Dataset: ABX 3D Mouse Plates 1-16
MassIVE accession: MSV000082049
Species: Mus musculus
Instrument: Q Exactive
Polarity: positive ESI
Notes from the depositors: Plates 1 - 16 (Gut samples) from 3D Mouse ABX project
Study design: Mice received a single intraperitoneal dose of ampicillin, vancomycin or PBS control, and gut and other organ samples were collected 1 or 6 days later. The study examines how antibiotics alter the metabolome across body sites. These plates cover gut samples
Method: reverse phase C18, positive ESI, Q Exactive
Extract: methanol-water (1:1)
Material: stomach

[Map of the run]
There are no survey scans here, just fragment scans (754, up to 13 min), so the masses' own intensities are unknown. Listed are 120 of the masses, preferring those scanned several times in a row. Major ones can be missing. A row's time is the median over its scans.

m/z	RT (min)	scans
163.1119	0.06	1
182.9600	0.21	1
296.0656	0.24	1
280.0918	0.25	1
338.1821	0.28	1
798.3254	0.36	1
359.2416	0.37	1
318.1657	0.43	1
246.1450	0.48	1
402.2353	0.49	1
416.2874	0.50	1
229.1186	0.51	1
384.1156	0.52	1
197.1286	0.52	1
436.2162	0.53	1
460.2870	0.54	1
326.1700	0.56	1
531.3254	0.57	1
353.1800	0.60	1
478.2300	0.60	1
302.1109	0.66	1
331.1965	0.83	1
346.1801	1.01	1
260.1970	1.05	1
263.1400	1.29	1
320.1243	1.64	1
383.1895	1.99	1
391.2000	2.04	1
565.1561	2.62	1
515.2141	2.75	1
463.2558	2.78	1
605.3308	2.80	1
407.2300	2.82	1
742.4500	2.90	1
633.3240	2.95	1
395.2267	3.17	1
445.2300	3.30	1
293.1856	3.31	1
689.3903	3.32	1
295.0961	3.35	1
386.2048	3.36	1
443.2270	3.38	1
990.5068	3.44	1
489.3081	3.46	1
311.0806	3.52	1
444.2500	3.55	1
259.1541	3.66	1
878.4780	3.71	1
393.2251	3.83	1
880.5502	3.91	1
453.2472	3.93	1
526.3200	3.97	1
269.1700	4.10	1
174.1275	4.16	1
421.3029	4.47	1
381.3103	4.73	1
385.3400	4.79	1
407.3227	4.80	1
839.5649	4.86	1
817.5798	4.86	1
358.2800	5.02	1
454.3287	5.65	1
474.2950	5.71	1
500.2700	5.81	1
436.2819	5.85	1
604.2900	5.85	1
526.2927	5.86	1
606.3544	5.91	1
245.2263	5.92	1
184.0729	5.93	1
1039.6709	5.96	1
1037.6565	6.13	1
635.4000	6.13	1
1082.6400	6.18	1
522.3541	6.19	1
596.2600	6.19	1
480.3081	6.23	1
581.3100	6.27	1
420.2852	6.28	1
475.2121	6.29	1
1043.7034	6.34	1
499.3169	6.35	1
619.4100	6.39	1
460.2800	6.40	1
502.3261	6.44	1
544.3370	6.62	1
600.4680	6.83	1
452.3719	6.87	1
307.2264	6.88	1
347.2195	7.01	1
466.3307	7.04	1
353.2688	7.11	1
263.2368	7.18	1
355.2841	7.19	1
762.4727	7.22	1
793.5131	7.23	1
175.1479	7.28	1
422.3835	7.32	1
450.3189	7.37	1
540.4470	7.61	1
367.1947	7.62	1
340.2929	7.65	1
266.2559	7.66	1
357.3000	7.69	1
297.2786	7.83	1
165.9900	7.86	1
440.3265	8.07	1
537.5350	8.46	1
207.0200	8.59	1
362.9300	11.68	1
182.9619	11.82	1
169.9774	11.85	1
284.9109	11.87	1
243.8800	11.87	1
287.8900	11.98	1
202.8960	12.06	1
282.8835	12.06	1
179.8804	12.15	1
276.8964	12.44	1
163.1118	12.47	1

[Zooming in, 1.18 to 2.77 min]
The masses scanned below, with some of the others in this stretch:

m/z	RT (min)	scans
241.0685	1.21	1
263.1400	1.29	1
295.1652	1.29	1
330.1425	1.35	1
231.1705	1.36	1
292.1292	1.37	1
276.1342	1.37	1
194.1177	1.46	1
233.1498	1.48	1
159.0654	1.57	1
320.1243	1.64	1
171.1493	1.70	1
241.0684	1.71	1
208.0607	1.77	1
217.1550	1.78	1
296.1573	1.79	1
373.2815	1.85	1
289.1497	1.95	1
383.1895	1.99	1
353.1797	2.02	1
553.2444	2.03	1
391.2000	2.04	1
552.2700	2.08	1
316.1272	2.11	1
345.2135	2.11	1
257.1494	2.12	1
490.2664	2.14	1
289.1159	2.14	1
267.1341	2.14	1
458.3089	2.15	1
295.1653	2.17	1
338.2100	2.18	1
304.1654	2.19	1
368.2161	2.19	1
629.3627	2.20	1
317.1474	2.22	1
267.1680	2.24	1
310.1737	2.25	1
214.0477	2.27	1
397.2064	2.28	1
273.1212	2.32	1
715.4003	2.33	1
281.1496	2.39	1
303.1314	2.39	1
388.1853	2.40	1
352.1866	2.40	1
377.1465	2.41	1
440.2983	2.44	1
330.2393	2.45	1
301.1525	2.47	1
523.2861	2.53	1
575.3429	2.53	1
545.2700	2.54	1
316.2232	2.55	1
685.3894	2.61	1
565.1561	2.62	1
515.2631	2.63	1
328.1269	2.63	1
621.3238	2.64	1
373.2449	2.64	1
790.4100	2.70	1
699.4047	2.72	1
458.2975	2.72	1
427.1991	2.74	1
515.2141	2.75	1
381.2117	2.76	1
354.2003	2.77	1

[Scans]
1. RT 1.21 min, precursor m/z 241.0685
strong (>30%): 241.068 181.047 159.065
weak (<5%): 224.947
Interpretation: [M+Na]+ of C9H14O6; best candidate, uncertain: triacetin, CC(=O)OCC(COC(C)=O)OC(C)=O. (p = 0.69). Likely class: Glycerolipids.
Peak formulas, by exact mass: 159.065: C7H11O4+ (loss of C2H3NaO2); 181.047: C7H10NaO4+ (loss of C2H4O2); 241.068: C9H14NaO6+ (precursor)
Chance of each structure for C9H14O6 [M+Na]+: triacetin, CC(=O)OCC(COC(C)=O)OC(C)=O 0.69; not listed 0.31

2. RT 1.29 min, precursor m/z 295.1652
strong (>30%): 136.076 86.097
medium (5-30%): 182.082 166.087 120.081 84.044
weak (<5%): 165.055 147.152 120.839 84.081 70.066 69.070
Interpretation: Likely H-Tyr-Leu-OH, CC(C)CC(NC(=O)C(N)Cc1ccc(O)cc1)C(=O)O or a close isomer (C15H22N2O4, [M+H]+). (p = 0.75). Likely class: Carboxylic acids and derivatives.
Peak formulas, by exact mass: 84.044: C4H6NO+; 84.081: C5H10N+; 86.097: C5H12N+; 120.081: C8H10N+; 136.076: C8H10NO+; 165.055: C9H9O3+; 166.087: C9H12NO2+; 182.082: C9H12NO3+

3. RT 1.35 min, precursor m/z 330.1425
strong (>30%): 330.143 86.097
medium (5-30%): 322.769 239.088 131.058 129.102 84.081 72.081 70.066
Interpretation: Ion C15H21N3NaO4+, likely [M+Na]+ of C15H21N3O4; structure open. This ion alone may not settle the call. (p = 0.75).
Peak formulas, by exact mass: 70.066: C4H8N+; 72.081: C4H10N+; 84.081: C5H10N+; 86.097: C5H12N+; 129.102: C6H13N2O+; 131.058: C6H8N2Na+; 330.143: C15H21N3NaO4+ (precursor)

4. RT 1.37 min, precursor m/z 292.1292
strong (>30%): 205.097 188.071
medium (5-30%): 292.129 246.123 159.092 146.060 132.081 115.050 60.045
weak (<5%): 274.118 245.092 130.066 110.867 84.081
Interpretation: Likely NC(CO)C(=O)NC(Cc1c[nH]c2ccccc12)C(=O)O or a close isomer (C14H17N3O4, [M+H]+). (p = 0.73). Likely class: Carboxylic acids and derivatives.
Peak formulas, by exact mass: 60.045: C2H6NO+; 115.050: C4H7N2O2+; 130.066: C9H8N+; 132.081: C9H10N+; 146.060: C9H8NO+; 159.092: C10H11N2+; 188.071: C11H10NO2+; 205.097: C11H13N2O2+ (loss of C3H5NO2); 246.123: C13H16N3O2+ (loss of CH2O2); 292.129: C14H18N3O4+ (precursor)

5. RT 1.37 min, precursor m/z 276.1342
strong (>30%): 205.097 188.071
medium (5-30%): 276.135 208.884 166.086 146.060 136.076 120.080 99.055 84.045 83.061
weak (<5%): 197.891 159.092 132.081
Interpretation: Likely Alanyl-tryptophan, CC(N)C(=O)NC(Cc1c[nH]c2ccccc12)C(=O)O or a close isomer (C14H17N3O3, [M+H]+). (p = 0.71). Likely class: Carboxylic acids and derivatives.
Peak formulas, by exact mass: 83.061: C4H7N2+; 84.045: C4H6NO+; 99.055: C4H7N2O+; 120.080: C8H10N+; 132.081: C9H10N+; 136.076: C8H10NO+; 146.060: C9H8NO+; 159.092: C10H11N2+; 166.086: C9H12NO2+; 188.071: C11H10NO2+ (loss of C3H8N2O); 205.097: C11H13N2O2+ (loss of C3H5NO); 276.135: C14H18N3O3+ (precursor)

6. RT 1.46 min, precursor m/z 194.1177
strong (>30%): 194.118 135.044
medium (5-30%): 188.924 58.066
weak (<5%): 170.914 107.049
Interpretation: [M]+ of C11H16NO2; best candidate, uncertain: (4-carboxyphenyl)methyl-trimethylazanium, C[N+](C)(C)Cc1ccc(C(=O)O)cc1. (p = 0.57).
Peak formulas, by exact mass: 58.066: C3H8N+; 107.049: C7H7O+ (loss of C4H9NO); 135.044: C8H7O2+ (loss of C3H9N); 194.118: C11H16NO2+ (precursor)
Chance of each structure for C11H16NO2 [M]+: (4-carboxyphenyl)methyl-trimethylazanium, C[N+](C)(C)Cc1ccc(C(=O)O)cc1 0.57; (3-carboxyphenyl)methyl-trimethylazanium, C[N+](C)(C)Cc1cccc(C(=O)O)c1 0.06; not listed 0.37

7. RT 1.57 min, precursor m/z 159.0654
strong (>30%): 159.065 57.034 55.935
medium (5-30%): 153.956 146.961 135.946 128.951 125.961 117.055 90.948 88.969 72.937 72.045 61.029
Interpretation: Best ion formula, uncertain: C7H11O4+.

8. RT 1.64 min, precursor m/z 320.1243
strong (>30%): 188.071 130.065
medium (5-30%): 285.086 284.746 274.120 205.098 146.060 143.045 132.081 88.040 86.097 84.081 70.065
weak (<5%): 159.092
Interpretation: Likely aspartyltryptophan, NC(CC(=O)O)C(=O)NC(Cc1c[nH]c2ccccc12)C(=O)O or a close isomer (C15H17N3O5, [M+H]+). (p = 0.71). Likely class: Carboxylic acids and derivatives.
Peak formulas, by exact mass: 70.065: C4H8N+; 84.081: C5H10N+; 86.097: C5H12N+; 88.040: C3H6NO2+; 130.065: C9H8N+; 132.081: C9H10N+; 143.045: C5H7N2O3+; 146.060: C9H8NO+; 159.092: C10H11N2+; 188.071: C11H10NO2+; 205.098: C11H13N2O2+

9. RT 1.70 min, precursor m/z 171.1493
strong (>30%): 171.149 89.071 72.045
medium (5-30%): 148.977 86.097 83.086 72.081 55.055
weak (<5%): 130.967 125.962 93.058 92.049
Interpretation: Ion C9H19N2O+, likely [M+H]+ of C9H18N2O; structure open. (p = 0.89).
Peak formulas, by exact mass: 55.055: C4H7+; 72.045: C3H6NO+ (loss of C6H13N); 72.081: C4H10N+ (loss of C5H9NO); 83.086: C6H11+ (loss of C3H8N2O); 86.097: C5H12N+ (loss of C4H7NO); 89.071: C3H9N2O+ (loss of C6H10); 171.149: C9H19N2O+ (precursor)
Chance of each structure for C9H18N2O [M+H]+: 3-Cyclohexyl-1,1-dimethylurea, CN(C)C(=O)NC1CCCCC1 0.28; not listed 0.72

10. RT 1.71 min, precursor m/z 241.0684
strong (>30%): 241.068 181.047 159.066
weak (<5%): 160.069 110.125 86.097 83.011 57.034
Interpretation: [M+Na]+ of C9H14O6; best candidate, uncertain: triacetin, CC(=O)OCC(COC(C)=O)OC(C)=O. (p = 0.69). Likely class: Glycerolipids.
Peak formulas, by exact mass: 159.066: C7H11O4+ (loss of C2H3NaO2); 181.047: C7H10NaO4+ (loss of C2H4O2); 241.068: C9H14NaO6+ (precursor)
Chance of each structure for C9H14O6 [M+Na]+: triacetin, CC(=O)OCC(COC(C)=O)OC(C)=O 0.69; not listed 0.31

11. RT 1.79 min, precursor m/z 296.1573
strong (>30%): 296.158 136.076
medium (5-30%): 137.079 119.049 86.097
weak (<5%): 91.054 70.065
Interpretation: Small ions: 86.097 C5H12N+.

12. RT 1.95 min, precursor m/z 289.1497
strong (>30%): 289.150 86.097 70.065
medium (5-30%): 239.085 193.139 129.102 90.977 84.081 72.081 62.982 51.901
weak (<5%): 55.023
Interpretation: Small ions: 129.102 C6H13N2O+, 86.097 C5H12N+, 84.081 C5H10N+, 72.081 C4H10N+, 70.065 C4H8N+. Often a marker: 86.097 (leucine or isoleucine immonium), 84.081 (lysine or pipecolate immonium), 70.065 (proline immonium); isomers are possible.

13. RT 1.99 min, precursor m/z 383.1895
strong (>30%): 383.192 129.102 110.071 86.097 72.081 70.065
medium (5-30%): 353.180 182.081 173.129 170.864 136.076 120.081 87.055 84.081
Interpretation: Tentative formulas, best first: C21H27N4OS+, score 0.16. Mass differences fit CH2O to 353.180. Small ions: 136.076 C8H10NO+, 129.102 C6H13N2O+, 120.081 C8H10N+, 110.071 C5H8N3+, 87.055 C3H7N2O+, 86.097 C5H12N+, 84.081 C5H10N+, 72.081 C4H10N+, 70.065 C4H8N+. Often a marker: 136.076 (tyrosine immonium), 110.071 (histidine immonium), 86.097 (leucine or isoleucine immonium); isomers are possible.

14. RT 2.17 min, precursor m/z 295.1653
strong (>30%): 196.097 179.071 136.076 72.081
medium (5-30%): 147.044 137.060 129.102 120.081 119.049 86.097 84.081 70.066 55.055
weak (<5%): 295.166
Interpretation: [M+H]+ of C15H22N2O4; a weak lead is COC(=O)C(Cc1ccc(O)cc1)NC(=O)C(N)C(C)C or something close to it. (p = 0.54). Likely class: Carboxylic acids and derivatives.
Peak formulas, by exact mass: 55.055: C4H7+; 70.066: C4H8N+; 72.081: C4H10N+; 84.081: C5H10N+; 86.097: C5H12N+; 119.049: C8H7O+; 120.081: C8H10N+; 129.102: C6H13N2O+; 136.076: C8H10NO+; 137.060: C8H9O2+; 147.044: C9H7O2+; 179.071: C10H11O3+; 196.097: C10H14NO3+ (loss of C5H9NO); 295.166: C15H23N2O4+ (precursor)

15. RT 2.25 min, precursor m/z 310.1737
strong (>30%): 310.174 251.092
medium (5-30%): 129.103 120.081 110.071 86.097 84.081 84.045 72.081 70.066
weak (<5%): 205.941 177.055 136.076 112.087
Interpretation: Best ion formula, uncertain: C13H25N3NaO4+. (p = 0.51).
Peak formulas, by exact mass: 70.066: C4H8N+; 72.081: C4H10N+; 84.045: C4H6NO+; 84.081: C5H10N+; 86.097: C5H12N+; 110.071: C5H8N3+; 112.087: C5H10N3+; 120.081: C8H10N+; 129.103: C6H13N2O+; 136.076: C8H10NO+; 310.174: C13H25N3NaO4+ (precursor)

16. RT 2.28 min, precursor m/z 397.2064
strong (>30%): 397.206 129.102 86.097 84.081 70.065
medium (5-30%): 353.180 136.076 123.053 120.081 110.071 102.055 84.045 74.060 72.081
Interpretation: Best ion formula, uncertain: C16H30N4NaO6+. (p = 0.62).
Peak formulas, by exact mass: 70.065: C4H8N+; 72.081: C4H10N+; 74.060: C3H8NO+; 84.045: C4H6NO+; 84.081: C5H10N+; 86.097: C5H12N+; 102.055: C4H8NO2+; 110.071: C5H8N3+; 120.081: C8H10N+; 123.053: C4H8N2NaO+; 129.102: C6H13N2O+; 136.076: C8H10NO+; 353.180: C14H26N4NaO5+ (loss of C2H4O); 397.206: C16H30N4NaO6+ (precursor)

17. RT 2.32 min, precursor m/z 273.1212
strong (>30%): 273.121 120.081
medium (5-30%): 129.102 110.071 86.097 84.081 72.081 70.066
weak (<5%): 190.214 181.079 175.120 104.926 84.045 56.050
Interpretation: [M+Na]+ of C13H18N2O3; a weak lead is COC(=O)C(Cc1ccccc1)NC(=O)C(C)N or something close to it. (p = 0.55). Likely class: Carboxylic acids and derivatives. This ion alone may not settle the call.
Peak formulas, by exact mass: 56.050: C3H6N+; 70.066: C4H8N+; 72.081: C4H10N+; 84.045: C4H6NO+; 84.081: C5H10N+; 86.097: C5H12N+; 120.081: C8H10N+; 129.102: C6H13N2O+; 175.120: C9H16N2Na+ (loss of C4H2O3); 273.121: C13H18N2NaO3+ (precursor)

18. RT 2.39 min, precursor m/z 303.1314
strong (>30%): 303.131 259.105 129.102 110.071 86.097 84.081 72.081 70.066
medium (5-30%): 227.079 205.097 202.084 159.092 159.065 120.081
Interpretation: Ion C14H20N2NaO4+, likely [M+Na]+ of C14H20N2O4; structure open. (p = 0.80).
Peak formulas, by exact mass: 70.066: C4H8N+; 72.081: C4H10N+; 84.081: C5H10N+; 86.097: C5H12N+; 120.081: C8H10N+; 129.102: C6H13N2O+; 159.065: C7H11O4+; 159.092: C10H11N2+; 202.084: C10H13NNaO2+; 205.097: C11H13N2O2+ (loss of C3H7NaO2); 227.079: C11H12N2NaO2+ (loss of C3H8O2); 259.105: C12H16N2NaO3+ (loss of C2H4O); 303.131: C14H20N2NaO4+ (precursor)
Chance of each structure for C14H20N2O4 [M+Na]+: COC(=O)C(Cc1ccccc1)NC(=O)C(N)C(C)O (in silico) 0.17; not listed 0.83

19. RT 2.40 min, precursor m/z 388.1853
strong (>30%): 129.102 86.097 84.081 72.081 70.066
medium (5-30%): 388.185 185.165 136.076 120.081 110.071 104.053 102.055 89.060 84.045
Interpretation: Best ion formula, uncertain: C18H27N3NaO5+. This ion alone may not settle the call. (p = 0.73).
Peak formulas, by exact mass: 70.066: C4H8N+; 72.081: C4H10N+; 84.045: C4H6NO+; 84.081: C5H10N+; 86.097: C5H12N+; 102.055: C4H8NO2+; 110.071: C5H8N3+; 120.081: C8H10N+; 129.102: C6H13N2O+; 136.076: C8H10NO+; 185.165: C10H21N2O+; 388.185: C18H27N3NaO5+ (precursor)

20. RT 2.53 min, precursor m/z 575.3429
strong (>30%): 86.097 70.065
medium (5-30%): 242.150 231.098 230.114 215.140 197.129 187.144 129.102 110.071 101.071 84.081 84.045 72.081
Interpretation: Ion C25H47N6O9+, likely [M+H]+ of C25H46N6O9; structure open. (p = 0.80).
Peak formulas, by exact mass: 70.065: C4H8N+; 72.081: C4H10N+; 84.045: C4H6NO+; 84.081: C5H10N+; 86.097: C5H12N+; 101.071: C4H9N2O+; 110.071: C5H8N3+; 129.102: C6H13N2O+; 187.144: C9H19N2O2+; 197.129: C10H17N2O2+; 215.140: C10H19N2O3+; 230.114: C9H16N3O4+; 231.098: C9H15N2O5+; 242.150: C11H20N3O3+
Chance of each structure for C25H46N6O9 [M+H]+: CCC(C)C(N)C(=O)NC(C(=O)NC(CC(C)C)C(=O)NC(C(=O)NC(CCC(N)=O)C(=O)O)C(C)O)C(C)O 0.05; CC(C)CC(N)C(=O)NC(C(=O)NC(CC(C)C)C(=O)NC(CCC(N)=O)C(=O)NC(C(=O)O)C(C)O)C(C)O (in silico) 0.05; not listed 0.90

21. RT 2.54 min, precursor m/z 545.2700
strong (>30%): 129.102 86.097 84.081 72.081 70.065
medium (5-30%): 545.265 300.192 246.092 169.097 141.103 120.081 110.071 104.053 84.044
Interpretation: Small ions: 169.097 C8H13N2O2+, 141.103 C7H13N2O+, 129.102 C6H13N2O+, 120.081 C8H10N+, 110.071 C5H8N3+, 86.097 C5H12N+, 84.081 C5H10N+, 84.044 C4H6NO+, 72.081 C4H10N+, 70.065 C4H8N+. Often a marker: 110.071 (histidine immonium), 86.097 (leucine or isoleucine immonium), 84.081 (lysine or pipecolate immonium); isomers are possible.

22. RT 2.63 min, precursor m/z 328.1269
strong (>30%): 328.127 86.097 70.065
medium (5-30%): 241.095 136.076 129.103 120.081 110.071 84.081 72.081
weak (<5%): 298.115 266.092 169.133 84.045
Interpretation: [M+Na]+ of C15H19N3O4; a weak lead is COC(=O)C(Cc1c[nH]c2ccccc12)NC(=O)C(N)CO or something close to it. (p = 0.60). Likely class: Carboxylic acids and derivatives. This ion alone may not settle the call.
Peak formulas, by exact mass: 70.065: C4H8N+; 72.081: C4H10N+; 84.045: C4H6NO+; 84.081: C5H10N+; 86.097: C5H12N+; 110.071: C5H8N3+; 120.081: C8H10N+; 129.103: C6H13N2O+; 136.076: C8H10NO+; 169.133: C9H17N2O+; 241.095: C12H14N2NaO2+ (loss of C3H5NO2); 328.127: C15H19N3NaO4+ (precursor)

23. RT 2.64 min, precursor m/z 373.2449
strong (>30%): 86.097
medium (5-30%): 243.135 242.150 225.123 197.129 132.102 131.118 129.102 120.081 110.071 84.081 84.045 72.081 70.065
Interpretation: [M+H]+ of C17H32N4O5; a weak lead is Gln-Leu-Ile, CCC(C)C(NC(=O)C(CC(C)C)NC(=O)C(N)CCC(N)=O)C(=O)O or something close to it. (p = 0.51). Likely class: Carboxylic acids and derivatives.
Peak formulas, by exact mass: 70.065: C4H8N+; 72.081: C4H10N+; 84.045: C4H6NO+; 84.081: C5H10N+; 86.097: C5H12N+; 110.071: C5H8N3+; 120.081: C8H10N+; 129.102: C6H13N2O+; 131.118: C6H15N2O+; 132.102: C6H14NO2+; 197.129: C10H17N2O2+; 225.123: C11H17N2O3+; 242.150: C11H20N3O3+; 243.135: C11H19N2O4+

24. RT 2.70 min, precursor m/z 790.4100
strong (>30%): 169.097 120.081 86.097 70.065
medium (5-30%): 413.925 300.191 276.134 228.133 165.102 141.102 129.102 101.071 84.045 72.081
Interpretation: Best ion formula, uncertain: C36H56N9O11+. (p = 0.68).
Peak formulas, by exact mass: 70.065: C4H8N+; 72.081: C4H10N+; 84.045: C4H6NO+; 86.097: C5H12N+; 101.071: C4H9N2O+; 120.081: C8H10N+; 129.102: C6H13N2O+; 141.102: C7H13N2O+; 165.102: C9H13N2O+; 169.097: C8H13N2O2+; 276.134: C14H18N3O3+; 300.191: C14H26N3O4+
Chance of each structure for C36H55N9O11 [M+H]+: CC(C)CC(NC(=O)C(C)NC(=O)C1CCCN1C(=O)C(CO)NC(=O)C(CCC(N)=O)NC(=O)C(CCC(N)=O)NC(=O)C(N)Cc1ccccc1)C(=O)O (in silico) 0.11; not listed 0.89

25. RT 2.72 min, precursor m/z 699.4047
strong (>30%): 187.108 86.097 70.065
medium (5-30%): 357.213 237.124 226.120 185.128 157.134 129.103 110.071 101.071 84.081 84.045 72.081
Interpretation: Best ion formula, uncertain: C31H55N8O10+. (p = 0.63).
Peak formulas, by exact mass: 70.065: C4H8N+; 72.081: C4H10N+; 84.045: C4H6NO+; 84.081: C5H10N+; 86.097: C5H12N+; 101.071: C4H9N2O+; 110.071: C5H8N3+; 129.103: C6H13N2O+; 157.134: C8H17N2O+; 185.128: C9H17N2O2+; 187.108: C8H15N2O3+; 237.124: C12H17N2O3+

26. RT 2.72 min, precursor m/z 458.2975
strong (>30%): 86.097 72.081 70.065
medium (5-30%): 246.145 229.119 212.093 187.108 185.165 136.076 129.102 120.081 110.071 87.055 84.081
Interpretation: Best ion formula, uncertain: C21H40N5O6+. (p = 0.88). Likely class: Polypeptides.
Peak formulas, by exact mass: 70.065: C4H8N+; 72.081: C4H10N+; 84.081: C5H10N+; 86.097: C5H12N+; 87.055: C3H7N2O+; 110.071: C5H8N3+; 120.081: C8H10N+; 129.102: C6H13N2O+; 136.076: C8H10NO+; 185.165: C10H21N2O+; 187.108: C8H15N2O3+; 229.119: C10H17N2O4+; 246.145: C10H20N3O4+

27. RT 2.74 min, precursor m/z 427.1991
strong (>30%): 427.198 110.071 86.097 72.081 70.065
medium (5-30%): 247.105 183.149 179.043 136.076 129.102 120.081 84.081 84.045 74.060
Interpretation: Tentative formulas, best first: C20H32N2O6P+, score 0.37. Small ions: 136.076 C8H10NO+, 129.102 C6H13N2O+, 120.081 C8H10N+, 110.071 C5H8N3+, 86.097 C5H12N+, 84.081 C5H10N+, 84.045 C4H6NO+, 74.060 C3H8NO+, 72.081 C4H10N+, 70.065 C4H8N+. Often a marker: 136.076 (tyrosine immonium), 120.081 (phenylalanine immonium), 110.071 (histidine immonium); isomers are possible.

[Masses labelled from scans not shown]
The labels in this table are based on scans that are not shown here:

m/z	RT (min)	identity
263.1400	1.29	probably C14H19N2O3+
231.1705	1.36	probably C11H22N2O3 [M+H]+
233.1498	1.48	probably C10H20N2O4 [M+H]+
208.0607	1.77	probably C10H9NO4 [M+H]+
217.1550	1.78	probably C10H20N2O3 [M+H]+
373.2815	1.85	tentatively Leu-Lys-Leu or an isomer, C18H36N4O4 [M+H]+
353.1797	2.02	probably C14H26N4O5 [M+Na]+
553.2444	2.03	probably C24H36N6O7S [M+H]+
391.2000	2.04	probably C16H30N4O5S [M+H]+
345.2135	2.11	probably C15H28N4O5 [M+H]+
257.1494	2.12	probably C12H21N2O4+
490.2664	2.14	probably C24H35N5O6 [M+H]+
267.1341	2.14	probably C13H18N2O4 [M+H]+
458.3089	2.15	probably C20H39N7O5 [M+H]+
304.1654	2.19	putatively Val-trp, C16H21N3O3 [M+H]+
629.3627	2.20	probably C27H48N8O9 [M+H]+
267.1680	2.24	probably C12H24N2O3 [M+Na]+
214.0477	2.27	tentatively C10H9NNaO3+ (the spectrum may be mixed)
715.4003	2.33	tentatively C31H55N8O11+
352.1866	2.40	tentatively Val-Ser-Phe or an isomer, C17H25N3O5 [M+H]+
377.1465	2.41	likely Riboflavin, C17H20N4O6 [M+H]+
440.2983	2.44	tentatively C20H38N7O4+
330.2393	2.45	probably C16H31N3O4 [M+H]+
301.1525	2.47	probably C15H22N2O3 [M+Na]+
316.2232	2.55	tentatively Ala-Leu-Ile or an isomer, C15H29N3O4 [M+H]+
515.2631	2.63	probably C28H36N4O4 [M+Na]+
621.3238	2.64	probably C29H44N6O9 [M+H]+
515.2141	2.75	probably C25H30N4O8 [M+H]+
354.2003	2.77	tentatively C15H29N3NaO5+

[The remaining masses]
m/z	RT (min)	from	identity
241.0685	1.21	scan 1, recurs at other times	tentatively triacetin, C9H14O6 [M+Na]+ (perhaps background, or a peak's tail)
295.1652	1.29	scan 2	likely H-Tyr-Leu-OH or an isomer, C15H22N2O4 [M+H]+
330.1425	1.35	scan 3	probably C15H21N3O4 [M+Na]+
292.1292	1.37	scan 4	likely NC(CO)C(=O)NC(Cc1c[nH]c2ccccc12)C(=O)O or an isomer, C14H17N3O4 [M+H]+
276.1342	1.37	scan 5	likely Alanyl-tryptophan or an isomer, C14H17N3O3 [M+H]+
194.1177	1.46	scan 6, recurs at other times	tentatively (4-carboxyphenyl)methyl-trimethylazanium, C11H16NO2 [M]+, usually a lab contaminant (perhaps background, or a peak's tail)
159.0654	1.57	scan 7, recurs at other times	tentatively C7H11O4+ (perhaps background, or a peak's tail)
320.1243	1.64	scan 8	likely aspartyltryptophan or an isomer, C15H17N3O5 [M+H]+
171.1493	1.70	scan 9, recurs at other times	probably C9H18N2O [M+H]+ (perhaps background, or a peak's tail)
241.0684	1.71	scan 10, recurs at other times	tentatively triacetin, C9H14O6 [M+Na]+ (perhaps background, or a peak's tail)
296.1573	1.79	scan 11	unassigned
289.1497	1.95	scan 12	unassigned
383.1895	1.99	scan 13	unassigned
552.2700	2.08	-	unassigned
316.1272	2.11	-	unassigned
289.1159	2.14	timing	probably [M+Na]+ of the molecule that gives 267.1341 (C13H18N2O4)
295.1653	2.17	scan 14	tentatively COC(=O)C(Cc1ccc(O)cc1)NC(=O)C(N)C(C)C or an isomer, C15H22N2O4 [M+H]+
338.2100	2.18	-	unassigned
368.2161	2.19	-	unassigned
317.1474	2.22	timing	probably [M+Na]+ of the molecule that gives 295.1653 (tentatively COC(=O)C(Cc1ccc(O)cc1)NC(=O)C(N)C(C)C or an isomer)
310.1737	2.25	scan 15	tentatively C13H25N3NaO4+
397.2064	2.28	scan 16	tentatively C16H30N4NaO6+
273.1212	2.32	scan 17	tentatively COC(=O)C(Cc1ccccc1)NC(=O)C(C)N or an isomer, C13H18N2O3 [M+Na]+
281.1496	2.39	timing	probably [M+H]+ of the molecule that gives 303.1314 (C14H20N2O4)
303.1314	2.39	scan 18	probably C14H20N2O4 [M+Na]+
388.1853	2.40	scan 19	tentatively C18H27N3NaO5+
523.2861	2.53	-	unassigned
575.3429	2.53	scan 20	probably C25H46N6O9 [M+H]+
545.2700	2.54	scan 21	unassigned
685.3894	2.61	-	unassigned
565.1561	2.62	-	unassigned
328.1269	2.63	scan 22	tentatively COC(=O)C(Cc1c[nH]c2ccccc12)NC(=O)C(N)CO or an isomer, C15H19N3O4 [M+Na]+
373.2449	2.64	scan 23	tentatively Gln-Leu-Ile or an isomer, C17H32N4O5 [M+H]+
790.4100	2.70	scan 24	tentatively C36H56N9O11+
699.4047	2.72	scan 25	tentatively C31H55N8O10+
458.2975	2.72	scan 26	tentatively C21H40N5O6+
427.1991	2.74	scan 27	unassigned
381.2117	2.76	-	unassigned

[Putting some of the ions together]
- At 2.14 min, 2 masses probably come from one molecule, C13H18N2O4: 267.1341 [M+H]+ and 289.1159 [M+Na]+.
- At 2.17 min, 2 masses probably come from one molecule, tentatively COC(=O)C(Cc1ccc(O)cc1)NC(=O)C(N)C(C)C or an isomer (C15H22N2O4): 295.1653 [M+H]+ and 317.1474 [M+Na]+.
- At 2.39 min, 2 masses probably come from one molecule, C14H20N2O4: 303.1314 [M+Na]+ and 281.1496 [M+H]+.